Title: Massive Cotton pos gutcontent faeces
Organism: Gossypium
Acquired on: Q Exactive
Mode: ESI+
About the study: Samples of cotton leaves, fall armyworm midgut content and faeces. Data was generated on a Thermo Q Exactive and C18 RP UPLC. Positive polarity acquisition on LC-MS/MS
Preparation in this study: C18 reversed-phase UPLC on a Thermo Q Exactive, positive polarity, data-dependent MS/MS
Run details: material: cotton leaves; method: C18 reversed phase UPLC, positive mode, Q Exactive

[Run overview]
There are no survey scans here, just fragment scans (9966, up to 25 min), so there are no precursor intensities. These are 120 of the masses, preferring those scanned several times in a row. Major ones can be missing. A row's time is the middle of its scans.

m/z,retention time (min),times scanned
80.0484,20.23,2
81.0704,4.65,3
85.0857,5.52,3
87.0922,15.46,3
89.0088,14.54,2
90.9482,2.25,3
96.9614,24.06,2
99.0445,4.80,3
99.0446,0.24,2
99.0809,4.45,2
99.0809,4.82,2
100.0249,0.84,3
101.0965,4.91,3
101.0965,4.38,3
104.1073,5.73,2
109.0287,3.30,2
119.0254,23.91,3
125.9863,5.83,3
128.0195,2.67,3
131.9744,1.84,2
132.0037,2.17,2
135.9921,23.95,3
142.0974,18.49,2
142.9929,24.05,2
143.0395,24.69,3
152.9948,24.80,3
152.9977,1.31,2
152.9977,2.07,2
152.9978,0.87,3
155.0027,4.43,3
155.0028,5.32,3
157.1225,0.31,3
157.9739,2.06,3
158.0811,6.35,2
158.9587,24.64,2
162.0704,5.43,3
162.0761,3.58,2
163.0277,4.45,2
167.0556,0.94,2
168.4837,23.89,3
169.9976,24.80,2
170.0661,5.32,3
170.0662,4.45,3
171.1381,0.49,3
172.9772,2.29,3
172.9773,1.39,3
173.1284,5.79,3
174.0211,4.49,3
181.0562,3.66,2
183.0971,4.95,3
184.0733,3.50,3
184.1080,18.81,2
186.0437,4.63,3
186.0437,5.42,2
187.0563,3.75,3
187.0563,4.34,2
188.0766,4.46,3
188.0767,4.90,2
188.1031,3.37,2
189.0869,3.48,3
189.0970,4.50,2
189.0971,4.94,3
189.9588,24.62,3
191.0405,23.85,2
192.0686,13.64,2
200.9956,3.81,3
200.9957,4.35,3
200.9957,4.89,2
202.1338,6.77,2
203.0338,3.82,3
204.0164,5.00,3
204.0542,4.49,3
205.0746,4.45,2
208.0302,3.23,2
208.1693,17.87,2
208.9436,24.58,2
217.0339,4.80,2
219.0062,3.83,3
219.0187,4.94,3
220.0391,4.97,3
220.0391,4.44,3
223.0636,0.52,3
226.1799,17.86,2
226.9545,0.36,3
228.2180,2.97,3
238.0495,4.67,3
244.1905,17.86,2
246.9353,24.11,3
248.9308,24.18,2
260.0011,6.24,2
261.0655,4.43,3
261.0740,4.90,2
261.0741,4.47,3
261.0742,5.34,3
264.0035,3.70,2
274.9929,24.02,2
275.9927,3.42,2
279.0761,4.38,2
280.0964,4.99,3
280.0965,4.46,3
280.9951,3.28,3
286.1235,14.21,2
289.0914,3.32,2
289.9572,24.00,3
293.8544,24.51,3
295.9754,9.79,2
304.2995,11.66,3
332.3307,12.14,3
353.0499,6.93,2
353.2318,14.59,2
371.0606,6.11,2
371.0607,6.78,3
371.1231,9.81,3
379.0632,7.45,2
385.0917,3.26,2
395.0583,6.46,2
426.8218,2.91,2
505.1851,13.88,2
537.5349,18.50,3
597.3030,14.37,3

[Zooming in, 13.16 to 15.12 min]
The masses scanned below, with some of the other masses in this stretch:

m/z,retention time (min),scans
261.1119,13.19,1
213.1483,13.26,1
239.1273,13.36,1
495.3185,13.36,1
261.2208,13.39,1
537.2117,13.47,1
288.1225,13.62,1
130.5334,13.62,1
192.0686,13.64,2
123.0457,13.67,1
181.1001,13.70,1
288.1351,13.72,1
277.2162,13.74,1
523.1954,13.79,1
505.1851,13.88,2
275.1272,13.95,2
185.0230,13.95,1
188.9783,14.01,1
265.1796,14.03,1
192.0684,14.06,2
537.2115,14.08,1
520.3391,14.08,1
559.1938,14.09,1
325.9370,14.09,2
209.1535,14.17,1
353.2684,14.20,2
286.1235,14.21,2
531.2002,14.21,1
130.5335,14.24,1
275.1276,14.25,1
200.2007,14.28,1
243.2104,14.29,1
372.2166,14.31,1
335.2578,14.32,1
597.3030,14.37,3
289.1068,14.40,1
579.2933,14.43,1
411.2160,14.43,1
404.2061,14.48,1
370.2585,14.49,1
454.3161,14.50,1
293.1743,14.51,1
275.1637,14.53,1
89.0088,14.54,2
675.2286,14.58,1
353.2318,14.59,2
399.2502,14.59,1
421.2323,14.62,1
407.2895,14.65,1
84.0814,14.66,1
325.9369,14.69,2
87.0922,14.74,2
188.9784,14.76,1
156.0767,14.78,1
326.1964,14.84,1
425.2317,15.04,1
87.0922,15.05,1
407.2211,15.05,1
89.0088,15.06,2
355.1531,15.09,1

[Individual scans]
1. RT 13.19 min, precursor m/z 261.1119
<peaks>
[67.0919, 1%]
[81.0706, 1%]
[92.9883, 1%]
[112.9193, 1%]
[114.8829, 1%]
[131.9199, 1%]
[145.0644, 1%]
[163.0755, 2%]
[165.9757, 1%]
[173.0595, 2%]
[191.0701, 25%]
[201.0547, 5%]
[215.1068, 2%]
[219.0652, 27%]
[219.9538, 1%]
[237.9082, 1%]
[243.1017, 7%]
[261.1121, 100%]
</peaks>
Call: Composition C15H17O4+; not identified further. (p = 1.00).
Annotated peaks: 261.1121: precursor; 243.1017: C15H15O3+; 219.0652: C12H11O4+; 215.1068: C14H15O2+; 201.0547: C12H9O3+; 191.0701: C11H11O3+; 173.0595: C11H9O2+; 163.0755: C10H11O2+; 145.0644: C10H9O+; 81.0706: C6H9+

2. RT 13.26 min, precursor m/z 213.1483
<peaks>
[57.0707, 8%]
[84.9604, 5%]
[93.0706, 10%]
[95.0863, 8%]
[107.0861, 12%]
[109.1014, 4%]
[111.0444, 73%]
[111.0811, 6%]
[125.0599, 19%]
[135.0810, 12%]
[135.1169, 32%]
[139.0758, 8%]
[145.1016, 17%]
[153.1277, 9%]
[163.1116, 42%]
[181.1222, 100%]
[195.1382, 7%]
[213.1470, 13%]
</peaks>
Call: Likely formula C12H20O3 ([M+H]+, ion C12H21O3+). (p = 0.96).
Structure candidates for C12H20O3 [M+H]+, most likely first: 3-hexylidene-4-methoxy-5-methyloxolan-2-one, CCCCCC=C1C(=O)OC(C)C1OC, p=0.06; 3-hexan-2-yl-4-(methoxymethyl)-2H-furan-5-one, CCCCC(C)C1=C(COC)C(=O)OC1, p=0.04; 5-methoxy-3,4-dimethyl-5-pentylfuran-2-one, CCCCCC1(OC)OC(=O)C(C)=C1C, p=0.04; something else, p=0.86
Annotated peaks: 213.1470: precursor; 195.1382: C12H19O2+; 181.1222: C11H17O2+; 163.1116: C11H15O+; 153.1277: C10H17O+; 145.1016: C11H13+; 139.0758: C8H11O2+; 135.1169: C10H15+; 135.0810: C9H11O+; 125.0599: C7H9O2+; 111.0811: C7H11O+; 111.0444: C6H7O2+; 109.1014: C8H13+; 107.0861: C8H11+; 95.0863: C7H11+; 93.0706: C7H9+; 57.0707: C4H9+

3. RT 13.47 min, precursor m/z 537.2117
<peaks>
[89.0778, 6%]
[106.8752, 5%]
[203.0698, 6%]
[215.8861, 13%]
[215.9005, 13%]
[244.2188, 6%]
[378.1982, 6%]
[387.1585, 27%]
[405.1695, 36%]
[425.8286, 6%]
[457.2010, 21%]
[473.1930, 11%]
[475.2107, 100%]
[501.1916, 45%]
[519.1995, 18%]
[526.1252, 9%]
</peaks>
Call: Best ion formula, uncertain: C30H33O9+. Another ion of the same compound would help confirm this.

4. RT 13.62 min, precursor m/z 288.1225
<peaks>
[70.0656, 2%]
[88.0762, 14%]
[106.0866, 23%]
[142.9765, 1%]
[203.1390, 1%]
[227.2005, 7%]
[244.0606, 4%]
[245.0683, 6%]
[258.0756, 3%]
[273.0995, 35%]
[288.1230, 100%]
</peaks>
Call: Formula only (level 4): C16H17NO4, [M+H]+.
Annotated peaks: 288.1230: precursor; 273.0995: C15H15NO4+•; 245.0683: C13H11NO4+•; 244.0606: C13H10NO4+; 106.0866: C4H12NO2+; 88.0762: C4H10NO+; 70.0656: C4H8N+

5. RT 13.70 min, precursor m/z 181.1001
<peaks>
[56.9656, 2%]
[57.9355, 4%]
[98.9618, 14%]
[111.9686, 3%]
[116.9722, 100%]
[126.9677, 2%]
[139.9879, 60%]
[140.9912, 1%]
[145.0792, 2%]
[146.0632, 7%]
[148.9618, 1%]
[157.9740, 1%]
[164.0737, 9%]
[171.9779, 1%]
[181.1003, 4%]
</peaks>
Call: Best ion formula, uncertain: C6H17N2O2S+. The call may need more than this one scan. Some main peaks are unassigned, so the spectrum may be mixed.

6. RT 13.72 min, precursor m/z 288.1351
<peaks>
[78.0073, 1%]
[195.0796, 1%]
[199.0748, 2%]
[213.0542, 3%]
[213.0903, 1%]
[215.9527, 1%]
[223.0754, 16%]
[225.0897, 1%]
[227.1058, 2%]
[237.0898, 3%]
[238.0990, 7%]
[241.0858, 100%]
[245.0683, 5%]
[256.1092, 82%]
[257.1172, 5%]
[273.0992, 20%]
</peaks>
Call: Mass differences fit CH4O to 256.1092. Tentative formulas, best first: C15H18N3O3+ 0.23. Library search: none.

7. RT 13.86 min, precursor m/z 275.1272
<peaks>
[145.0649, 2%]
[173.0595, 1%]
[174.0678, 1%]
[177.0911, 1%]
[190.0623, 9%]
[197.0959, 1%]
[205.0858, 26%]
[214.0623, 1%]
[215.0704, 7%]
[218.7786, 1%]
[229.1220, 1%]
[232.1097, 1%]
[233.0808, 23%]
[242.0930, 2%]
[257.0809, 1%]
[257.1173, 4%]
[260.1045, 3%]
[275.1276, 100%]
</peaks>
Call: Composition C16H19O4+; not identified further. (p = 1.00).
Annotated peaks: 275.1276: precursor; 260.1045: C15H16O4+•; 257.1173: C16H17O3+; 233.0808: C13H13O4+; 215.0704: C13H11O3+; 205.0858: C12H13O3+; 197.0959: C14H13O+; 190.0623: C11H10O3+•; 177.0911: C11H13O2+; 173.0595: C11H9O2+; 145.0649: C10H9O+

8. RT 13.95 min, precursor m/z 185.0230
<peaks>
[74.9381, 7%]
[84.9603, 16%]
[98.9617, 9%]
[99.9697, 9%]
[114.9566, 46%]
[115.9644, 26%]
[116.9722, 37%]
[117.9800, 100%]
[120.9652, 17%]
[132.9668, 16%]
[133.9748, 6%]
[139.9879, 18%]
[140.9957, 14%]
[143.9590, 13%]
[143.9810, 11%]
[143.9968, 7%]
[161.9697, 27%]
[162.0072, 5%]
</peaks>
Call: Reads as inorganic or metal-containing ion. (p = 0.80)

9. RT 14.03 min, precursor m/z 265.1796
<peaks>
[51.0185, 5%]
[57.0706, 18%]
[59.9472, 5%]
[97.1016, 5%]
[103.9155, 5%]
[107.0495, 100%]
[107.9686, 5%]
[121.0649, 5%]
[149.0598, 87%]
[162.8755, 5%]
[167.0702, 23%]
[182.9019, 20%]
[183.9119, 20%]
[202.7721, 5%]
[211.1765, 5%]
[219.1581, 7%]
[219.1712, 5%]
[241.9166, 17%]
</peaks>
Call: Likely formula C16H24O3 ([M+H]+, ion C16H25O3+). (p = 0.96).
Structure candidates for C16H24O3 [M+H]+, most likely first: CCCCCCCOC(=O)CCc1ccc(O)cc1 (in silico), p=0.15; something else, p=0.85
Annotated peaks: 167.0702: C9H11O3+; 149.0598: C9H9O2+; 121.0649: C8H9O+; 107.0495: C7H7O+; 97.1016: C7H13+; 57.0706: C4H9+

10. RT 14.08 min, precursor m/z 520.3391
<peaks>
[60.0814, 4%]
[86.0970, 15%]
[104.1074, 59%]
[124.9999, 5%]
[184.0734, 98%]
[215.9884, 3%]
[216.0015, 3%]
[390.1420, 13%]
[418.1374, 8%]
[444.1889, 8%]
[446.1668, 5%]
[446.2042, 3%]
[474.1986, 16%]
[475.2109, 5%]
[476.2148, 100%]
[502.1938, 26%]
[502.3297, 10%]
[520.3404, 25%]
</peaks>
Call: lysophosphatidylcholine; LPC 18:2; C26H50NO7P; [M+H]+.
Annotated peaks: 520.3404: precursor; 502.3297: C26H49NO6P+; 184.0734: C5H15NO4P+; 124.9999: C2H6O4P+; 104.1074: C5H14NO+; 86.0970: C5H12N+

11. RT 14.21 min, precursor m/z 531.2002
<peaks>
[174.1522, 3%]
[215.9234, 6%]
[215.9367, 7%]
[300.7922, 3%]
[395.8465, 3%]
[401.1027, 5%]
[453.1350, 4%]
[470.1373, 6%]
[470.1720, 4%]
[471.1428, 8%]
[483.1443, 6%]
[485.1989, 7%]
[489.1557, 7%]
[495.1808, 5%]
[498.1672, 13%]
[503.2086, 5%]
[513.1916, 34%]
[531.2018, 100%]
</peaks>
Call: Mass differences fit H2O to 513.1916, CO to 503.2086, 2 H2O to 495.1808, C3H6 to 489.1557. Tentative formulas, best first: C31H31O8+ 0.87. Assuming C31H31O8+: fragment formulas: 513.1916 C31H29O7+, 503.2086 C30H31O7+, 495.1808 C31H27O6+, 489.1557 C28H25O8+, 485.1989 C30H29O6+, 483.1443 C29H23O7+, 453.1350 C28H21O6+, 401.1027 C24H17O6+. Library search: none.

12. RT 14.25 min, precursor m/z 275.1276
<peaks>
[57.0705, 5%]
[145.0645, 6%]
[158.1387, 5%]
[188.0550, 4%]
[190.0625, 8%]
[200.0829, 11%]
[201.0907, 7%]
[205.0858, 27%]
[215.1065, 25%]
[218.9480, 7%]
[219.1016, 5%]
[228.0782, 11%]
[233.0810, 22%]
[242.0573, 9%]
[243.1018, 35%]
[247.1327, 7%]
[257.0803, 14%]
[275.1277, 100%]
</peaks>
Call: Composition C16H19O4+; not identified further. (p = 0.95).
Annotated peaks: 275.1277: precursor; 247.1327: C15H19O3+; 243.1018: C15H15O3+; 233.0810: C13H13O4+; 228.0782: C14H12O3+•; 219.1016: C13H15O3+; 215.1065: C14H15O2+; 205.0858: C12H13O3+; 201.0907: C13H13O2+; 200.0829: C13H12O2+•; 190.0625: C11H10O3+•; 145.0645: C10H9O+; 57.0705: C4H9+

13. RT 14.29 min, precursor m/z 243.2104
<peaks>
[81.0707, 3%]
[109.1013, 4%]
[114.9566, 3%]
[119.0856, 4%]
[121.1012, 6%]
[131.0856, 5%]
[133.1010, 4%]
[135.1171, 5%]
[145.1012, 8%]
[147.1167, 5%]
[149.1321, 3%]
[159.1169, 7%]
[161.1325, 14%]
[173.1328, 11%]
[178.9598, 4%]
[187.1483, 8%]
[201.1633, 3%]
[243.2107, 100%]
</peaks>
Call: Composition C18H27+; not identified further. (p = 1.00).
Structure candidates for C18H28O [M+H-H2O]+, most likely first: CCC=CCC=CCC=CC=CC(O)CC=CCC (in silico), p=0.04; CCC=CCC=CC=CC(O)CC=CCC=CCC (in silico), p=0.03; CCC=CCC=CCC=CCC=CC=CC(O)CC (in silico), p=0.03; something else, p=0.90
Annotated peaks: 243.2107: precursor; 187.1483: C14H19+; 173.1328: C13H17+; 161.1325: C12H17+; 159.1169: C12H15+; 149.1321: C11H17+; 147.1167: C11H15+; 145.1012: C11H13+; 135.1171: C10H15+; 133.1010: C10H13+; 131.0856: C10H11+; 121.1012: C9H13+; 119.0856: C9H11+; 109.1013: C8H13+; 81.0707: C6H9+

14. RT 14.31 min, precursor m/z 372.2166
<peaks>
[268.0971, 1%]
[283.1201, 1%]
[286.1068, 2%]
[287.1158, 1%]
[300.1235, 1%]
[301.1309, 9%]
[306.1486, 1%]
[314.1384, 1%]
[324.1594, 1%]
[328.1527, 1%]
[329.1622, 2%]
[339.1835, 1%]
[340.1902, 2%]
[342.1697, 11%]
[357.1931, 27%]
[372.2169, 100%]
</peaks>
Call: Best ion formula, uncertain: C22H30NO4+. (p = 0.86).
Annotated peaks: 372.2169: precursor; 357.1931: C21H27NO4+•; 342.1697: C20H24NO4+; 324.1594: C20H22NO3+; 314.1384: C18H20NO4+; 301.1309: C17H19NO4+•; 300.1235: C17H18NO4+

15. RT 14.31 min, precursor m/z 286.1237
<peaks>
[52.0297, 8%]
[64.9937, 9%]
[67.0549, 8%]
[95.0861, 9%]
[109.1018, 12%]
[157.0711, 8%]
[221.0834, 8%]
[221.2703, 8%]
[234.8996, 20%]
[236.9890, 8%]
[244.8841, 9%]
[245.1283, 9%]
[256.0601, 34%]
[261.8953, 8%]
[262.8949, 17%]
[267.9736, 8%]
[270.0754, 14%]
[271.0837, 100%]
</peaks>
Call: Fragments with one fitting formula: 109.1018 C8H13+, 95.0861 C7H11+, 67.0549 C5H7+. Formula: undetermined. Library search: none.

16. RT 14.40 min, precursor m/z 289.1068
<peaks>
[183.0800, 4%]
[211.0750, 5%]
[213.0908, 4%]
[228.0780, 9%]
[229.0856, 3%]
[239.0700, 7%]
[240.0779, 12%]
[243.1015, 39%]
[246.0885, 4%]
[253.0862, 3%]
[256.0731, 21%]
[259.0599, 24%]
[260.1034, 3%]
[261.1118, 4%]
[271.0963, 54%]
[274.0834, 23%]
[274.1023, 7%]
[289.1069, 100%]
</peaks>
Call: Composition C16H17O5+; not identified further. (p = 1.00).
Annotated peaks: 289.1069: precursor; 274.0834: C15H14O5+•; 271.0963: C16H15O4+; 259.0599: C14H11O5+; 256.0731: C15H12O4+•; 253.0862: C16H13O3+; 243.1015: C15H15O3+; 240.0779: C15H12O3+•; 239.0700: C15H11O3+; 228.0780: C14H12O3+•; 213.0908: C14H13O2+

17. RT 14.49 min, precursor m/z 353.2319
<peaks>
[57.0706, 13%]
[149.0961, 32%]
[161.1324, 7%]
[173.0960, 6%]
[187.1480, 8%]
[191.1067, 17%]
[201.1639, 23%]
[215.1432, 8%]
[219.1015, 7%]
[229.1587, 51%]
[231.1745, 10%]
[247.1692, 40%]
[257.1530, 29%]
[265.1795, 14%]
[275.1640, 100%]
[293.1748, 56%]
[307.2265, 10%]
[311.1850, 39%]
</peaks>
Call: Composition C20H33O5+; not identified further. (p = 0.98).
Annotated peaks: 311.1850: C17H27O5+; 307.2265: C19H31O3+; 293.1748: C17H25O4+; 275.1640: C17H23O3+; 265.1795: C16H25O3+; 247.1692: C16H23O2+; 231.1745: C16H23O+; 201.1639: C15H21+; 191.1067: C12H15O2+; 187.1480: C14H19+; 173.0960: C12H13O+; 161.1324: C12H17+; 149.0961: C10H13O+; 57.0706: C4H9+

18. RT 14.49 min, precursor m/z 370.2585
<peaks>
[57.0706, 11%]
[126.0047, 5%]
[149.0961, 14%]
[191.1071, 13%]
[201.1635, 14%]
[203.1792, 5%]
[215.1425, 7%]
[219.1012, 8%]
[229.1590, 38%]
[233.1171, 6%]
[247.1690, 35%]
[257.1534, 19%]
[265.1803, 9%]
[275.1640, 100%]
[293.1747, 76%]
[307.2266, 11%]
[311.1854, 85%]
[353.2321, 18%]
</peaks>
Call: Likely formula C20H32O5 ([M+NH4]+, ion C20H36NO5+). (p = 0.93).
Annotated peaks: 353.2321: C20H33O5+; 311.1854: C17H27O5+; 307.2266: C19H31O3+; 293.1747: C17H25O4+; 275.1640: C17H23O3+; 265.1803: C16H25O3+; 257.1534: C17H21O2+; 203.1792: C15H23+; 201.1635: C15H21+; 191.1071: C12H15O2+; 149.0961: C10H13O+; 57.0706: C4H9+

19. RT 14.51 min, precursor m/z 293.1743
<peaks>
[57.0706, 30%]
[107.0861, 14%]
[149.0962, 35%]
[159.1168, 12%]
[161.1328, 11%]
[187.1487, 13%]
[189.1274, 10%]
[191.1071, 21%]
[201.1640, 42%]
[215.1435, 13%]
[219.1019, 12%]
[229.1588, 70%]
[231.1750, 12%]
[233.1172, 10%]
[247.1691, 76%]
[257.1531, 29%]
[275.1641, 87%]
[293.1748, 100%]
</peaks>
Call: Composition C17H25O4+; not identified further. (p = 1.00).
Annotated peaks: 293.1748: precursor; 275.1641: C17H23O3+; 247.1691: C16H23O2+; 233.1172: C14H17O3+; 231.1750: C16H23O+; 229.1588: C16H21O+; 219.1019: C13H15O3+; 215.1435: C15H19O+; 201.1640: C15H21+; 191.1071: C12H15O2+; 189.1274: C13H17O+; 187.1487: C14H19+; 161.1328: C12H17+; 159.1168: C12H15+; 149.0962: C10H13O+; 107.0861: C8H11+; 57.0706: C4H9+

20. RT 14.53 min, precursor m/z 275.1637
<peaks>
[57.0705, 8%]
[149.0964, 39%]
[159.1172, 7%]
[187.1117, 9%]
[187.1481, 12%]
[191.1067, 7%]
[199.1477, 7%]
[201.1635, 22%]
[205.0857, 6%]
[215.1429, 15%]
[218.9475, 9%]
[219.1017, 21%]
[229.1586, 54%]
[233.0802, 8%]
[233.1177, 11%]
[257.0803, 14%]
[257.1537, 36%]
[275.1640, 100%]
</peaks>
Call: Composition C17H23O3+; not identified further. (p = 1.00).
Annotated peaks: 275.1640: precursor; 257.1537: C17H21O2+; 233.1177: C14H17O3+; 229.1586: C16H21O+; 219.1017: C13H15O3+; 215.1429: C15H19O+; 205.0857: C12H13O3+; 201.1635: C15H21+; 191.1067: C12H15O2+; 187.1481: C14H19+; 187.1117: C13H15O+; 159.1172: C12H15+; 149.0964: C10H13O+; 57.0705: C4H9+

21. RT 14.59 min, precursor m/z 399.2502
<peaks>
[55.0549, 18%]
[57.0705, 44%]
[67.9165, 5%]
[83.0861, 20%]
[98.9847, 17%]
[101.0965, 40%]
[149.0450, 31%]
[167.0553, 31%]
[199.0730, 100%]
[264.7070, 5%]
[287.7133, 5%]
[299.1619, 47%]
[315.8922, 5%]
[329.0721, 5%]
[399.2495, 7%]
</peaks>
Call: Best structure, with high confidence: Tri(butoxyethyl)phosphate, CCCCOCCOP(=O)(OCCOCCCC)OCCOCCCC (C18H39O7P, [M+H]+). (p = 0.93).
Structure candidates for C18H39O7P [M+H]+, most likely first: Tri(butoxyethyl)phosphate, CCCCOCCOP(=O)(OCCOCCCC)OCCOCCCC, p=0.93; something else, p=0.07
Annotated peaks: 399.2495: precursor; 299.1619: C12H28O6P+ (piece *OP(=O)(OCCOCCCC)OCCOCCCC); 199.0730: C6H16O5P+; 101.0965: C6H13O+ (piece *CCOCCCC); 98.9847: H4O4P+; 83.0861: C6H11+; 57.0705: C4H9+ (piece *CCCC); 55.0549: C4H7+

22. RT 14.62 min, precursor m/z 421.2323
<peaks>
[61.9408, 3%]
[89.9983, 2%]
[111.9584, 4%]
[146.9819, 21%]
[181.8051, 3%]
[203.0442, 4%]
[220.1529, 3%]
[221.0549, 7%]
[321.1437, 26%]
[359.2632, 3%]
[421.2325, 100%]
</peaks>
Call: Elutes with scan 21, and together they fit one molecule, C18H39O7P, as [M+H]+ there and [M+Na]+ here. The ion is then C18H39NaO7P+.
Structure candidates for C18H39O7P [M+Na]+, most likely first: Tri(butoxyethyl)phosphate, CCCCOCCOP(=O)(OCCOCCCC)OCCOCCCC, p=0.17; something else, p=0.83
Annotated peaks: 421.2325: precursor; 321.1437: C12H27NaO6P+; 221.0549: C6H15NaO5P+; 203.0442: C6H13NaO4P+; 146.9819: C2H5NaO4P+

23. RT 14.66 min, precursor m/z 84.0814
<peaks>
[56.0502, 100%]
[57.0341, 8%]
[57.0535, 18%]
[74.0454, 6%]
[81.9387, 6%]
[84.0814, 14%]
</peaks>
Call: Composition C5H10N+; not identified further. (p = 0.91).
Structure candidates for C5H9N [M+H]+, most likely first: Pentanenitrile, CCCCC#N, p=0.18; 2-methyl-3-methylideneazetidine, C=C1CNC1C, p=0.04; something else, p=0.78
Annotated peaks: 84.0814: precursor; 56.0502: C3H6N+

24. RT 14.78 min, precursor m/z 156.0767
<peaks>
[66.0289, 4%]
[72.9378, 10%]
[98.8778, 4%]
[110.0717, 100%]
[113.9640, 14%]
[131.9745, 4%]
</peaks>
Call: [M+H]+ of C6H9N3O2, probably histidine, NC(Cc1c[nH]cn1)C(=O)O. (p = 0.89).
Structure candidates for C6H9N3O2 [M+H]+, most likely first: histidine, NC(Cc1c[nH]cn1)C(=O)O, p=0.89; something else, p=0.11
Annotated peaks: 110.0717: C5H8N3+ histidine immonium

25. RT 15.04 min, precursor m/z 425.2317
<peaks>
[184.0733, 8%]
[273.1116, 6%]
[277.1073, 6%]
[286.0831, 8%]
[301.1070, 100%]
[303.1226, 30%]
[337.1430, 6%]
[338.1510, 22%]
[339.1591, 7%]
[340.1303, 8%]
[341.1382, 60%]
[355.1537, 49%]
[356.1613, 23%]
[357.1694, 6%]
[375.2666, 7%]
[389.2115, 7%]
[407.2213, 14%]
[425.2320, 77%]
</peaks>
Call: Composition C26H33O5+; not identified further. (p = 0.95).
Structure candidates for C26H32O5 [M+H]+, most likely first: Neomarinone, CC(=CCC1(C)c2c(O)cc3c(c2OC1C)C(O)=C(C)C(=O)C3=O)C1(C)CCCC1C, p=0.08; COc1c(O)c(C=O)c2c(c1C(C)C)C(=O)C1(C)C(CC=C(C)C1CC=C(C)C)C2=O, p=0.06; something else, p=0.86
Annotated peaks: 425.2320: precursor; 407.2213: C26H31O4+; 389.2115: C26H29O3+; 357.1694: C21H25O5+; 355.1537: C21H23O5+; 341.1382: C20H21O5+; 339.1591: C21H23O4+; 338.1510: C21H22O4+•; 303.1226: C17H19O5+; 301.1070: C17H17O5+; 277.1073: C15H17O5+

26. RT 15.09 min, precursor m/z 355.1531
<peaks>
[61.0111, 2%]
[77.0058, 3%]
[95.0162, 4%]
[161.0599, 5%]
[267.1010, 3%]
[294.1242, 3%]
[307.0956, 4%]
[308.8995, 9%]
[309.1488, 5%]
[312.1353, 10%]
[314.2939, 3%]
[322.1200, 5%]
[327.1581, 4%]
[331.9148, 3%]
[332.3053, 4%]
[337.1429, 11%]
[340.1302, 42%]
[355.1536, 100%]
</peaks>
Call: Mass differences fit H2O to 337.1429, CH2O2 to 309.1488. Tentative formulas, best first: C13H27N2O7S+ 0.09. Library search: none.

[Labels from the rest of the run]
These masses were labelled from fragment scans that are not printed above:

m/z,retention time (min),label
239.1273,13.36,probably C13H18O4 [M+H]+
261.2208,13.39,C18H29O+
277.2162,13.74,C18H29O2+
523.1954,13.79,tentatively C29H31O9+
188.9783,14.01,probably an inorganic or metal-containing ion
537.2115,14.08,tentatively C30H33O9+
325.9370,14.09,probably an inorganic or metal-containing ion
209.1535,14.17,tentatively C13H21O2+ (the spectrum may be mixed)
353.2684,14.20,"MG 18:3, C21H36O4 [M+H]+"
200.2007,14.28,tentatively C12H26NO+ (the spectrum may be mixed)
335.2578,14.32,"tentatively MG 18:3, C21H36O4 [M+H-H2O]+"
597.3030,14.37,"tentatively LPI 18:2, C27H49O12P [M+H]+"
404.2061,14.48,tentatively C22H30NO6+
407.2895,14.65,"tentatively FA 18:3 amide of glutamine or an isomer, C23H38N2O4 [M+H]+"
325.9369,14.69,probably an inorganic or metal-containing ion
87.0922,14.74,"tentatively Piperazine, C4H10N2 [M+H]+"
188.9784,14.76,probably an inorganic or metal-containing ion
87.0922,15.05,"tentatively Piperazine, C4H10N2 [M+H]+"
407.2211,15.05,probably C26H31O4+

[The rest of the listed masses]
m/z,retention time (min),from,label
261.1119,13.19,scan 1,C15H17O4+
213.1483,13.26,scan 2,probably C12H20O3 [M+H]+
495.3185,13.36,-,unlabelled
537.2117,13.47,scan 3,tentatively C30H33O9+
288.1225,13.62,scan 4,probably C16H17NO4 [M+H]+
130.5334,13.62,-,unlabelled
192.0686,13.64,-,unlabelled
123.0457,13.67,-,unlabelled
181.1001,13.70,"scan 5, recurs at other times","tentatively C6H17N2O2S+ (the spectrum may be mixed) (perhaps background, or a peak's tail)"
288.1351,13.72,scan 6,unlabelled
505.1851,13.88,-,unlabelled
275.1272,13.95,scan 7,C16H19O4+
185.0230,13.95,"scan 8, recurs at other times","probably an inorganic or metal-containing ion (perhaps background, or a peak's tail)"
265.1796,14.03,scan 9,probably C16H24O3 [M+H]+
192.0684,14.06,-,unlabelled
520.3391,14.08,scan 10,"LPC 18:2, C26H50NO7P [M+H]+"
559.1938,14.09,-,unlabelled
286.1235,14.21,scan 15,unlabelled
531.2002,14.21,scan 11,unlabelled
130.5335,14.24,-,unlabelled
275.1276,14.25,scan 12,C16H19O4+
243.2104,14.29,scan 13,C18H27+
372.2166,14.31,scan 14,tentatively C22H30NO4+
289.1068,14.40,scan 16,C16H17O5+
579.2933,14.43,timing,probably [M+H-H2O]+ of the molecule that gives 597.3030 (tentatively LPI 18:2)
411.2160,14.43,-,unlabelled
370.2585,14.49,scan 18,probably C20H32O5 [M+NH4]+
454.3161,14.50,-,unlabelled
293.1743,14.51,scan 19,C17H25O4+
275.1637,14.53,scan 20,C17H23O3+
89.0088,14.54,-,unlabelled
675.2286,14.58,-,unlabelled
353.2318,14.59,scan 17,C20H33O5+
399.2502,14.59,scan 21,"Tri(butoxyethyl)phosphate, C18H39O7P [M+H]+, usually a lab contaminant"
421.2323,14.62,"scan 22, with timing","probably [M+Na]+ of the molecule that gives 399.2502 (Tri(butoxyethyl)phosphate), usually a lab contaminant"
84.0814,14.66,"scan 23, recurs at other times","C5H10N+ (perhaps background, or a peak's tail)"
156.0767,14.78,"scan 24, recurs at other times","likely histidine, C6H9N3O2 [M+H]+ (perhaps background, or a peak's tail)"
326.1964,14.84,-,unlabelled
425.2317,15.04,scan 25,C26H33O5+
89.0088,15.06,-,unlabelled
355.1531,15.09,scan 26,unlabelled

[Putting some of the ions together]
- At 14.37 min, 2 masses probably come from one molecule, tentatively LPI 18:2 (C27H49O12P): 597.3030 [M+H]+ and 579.2933 [M+H-H2O]+.
- At 14.59 min, 2 masses probably come from one molecule, Tri(butoxyethyl)phosphate (C18H39O7P), usually a lab contaminant: 399.2502 [M+H]+ and 421.2323 [M+Na]+.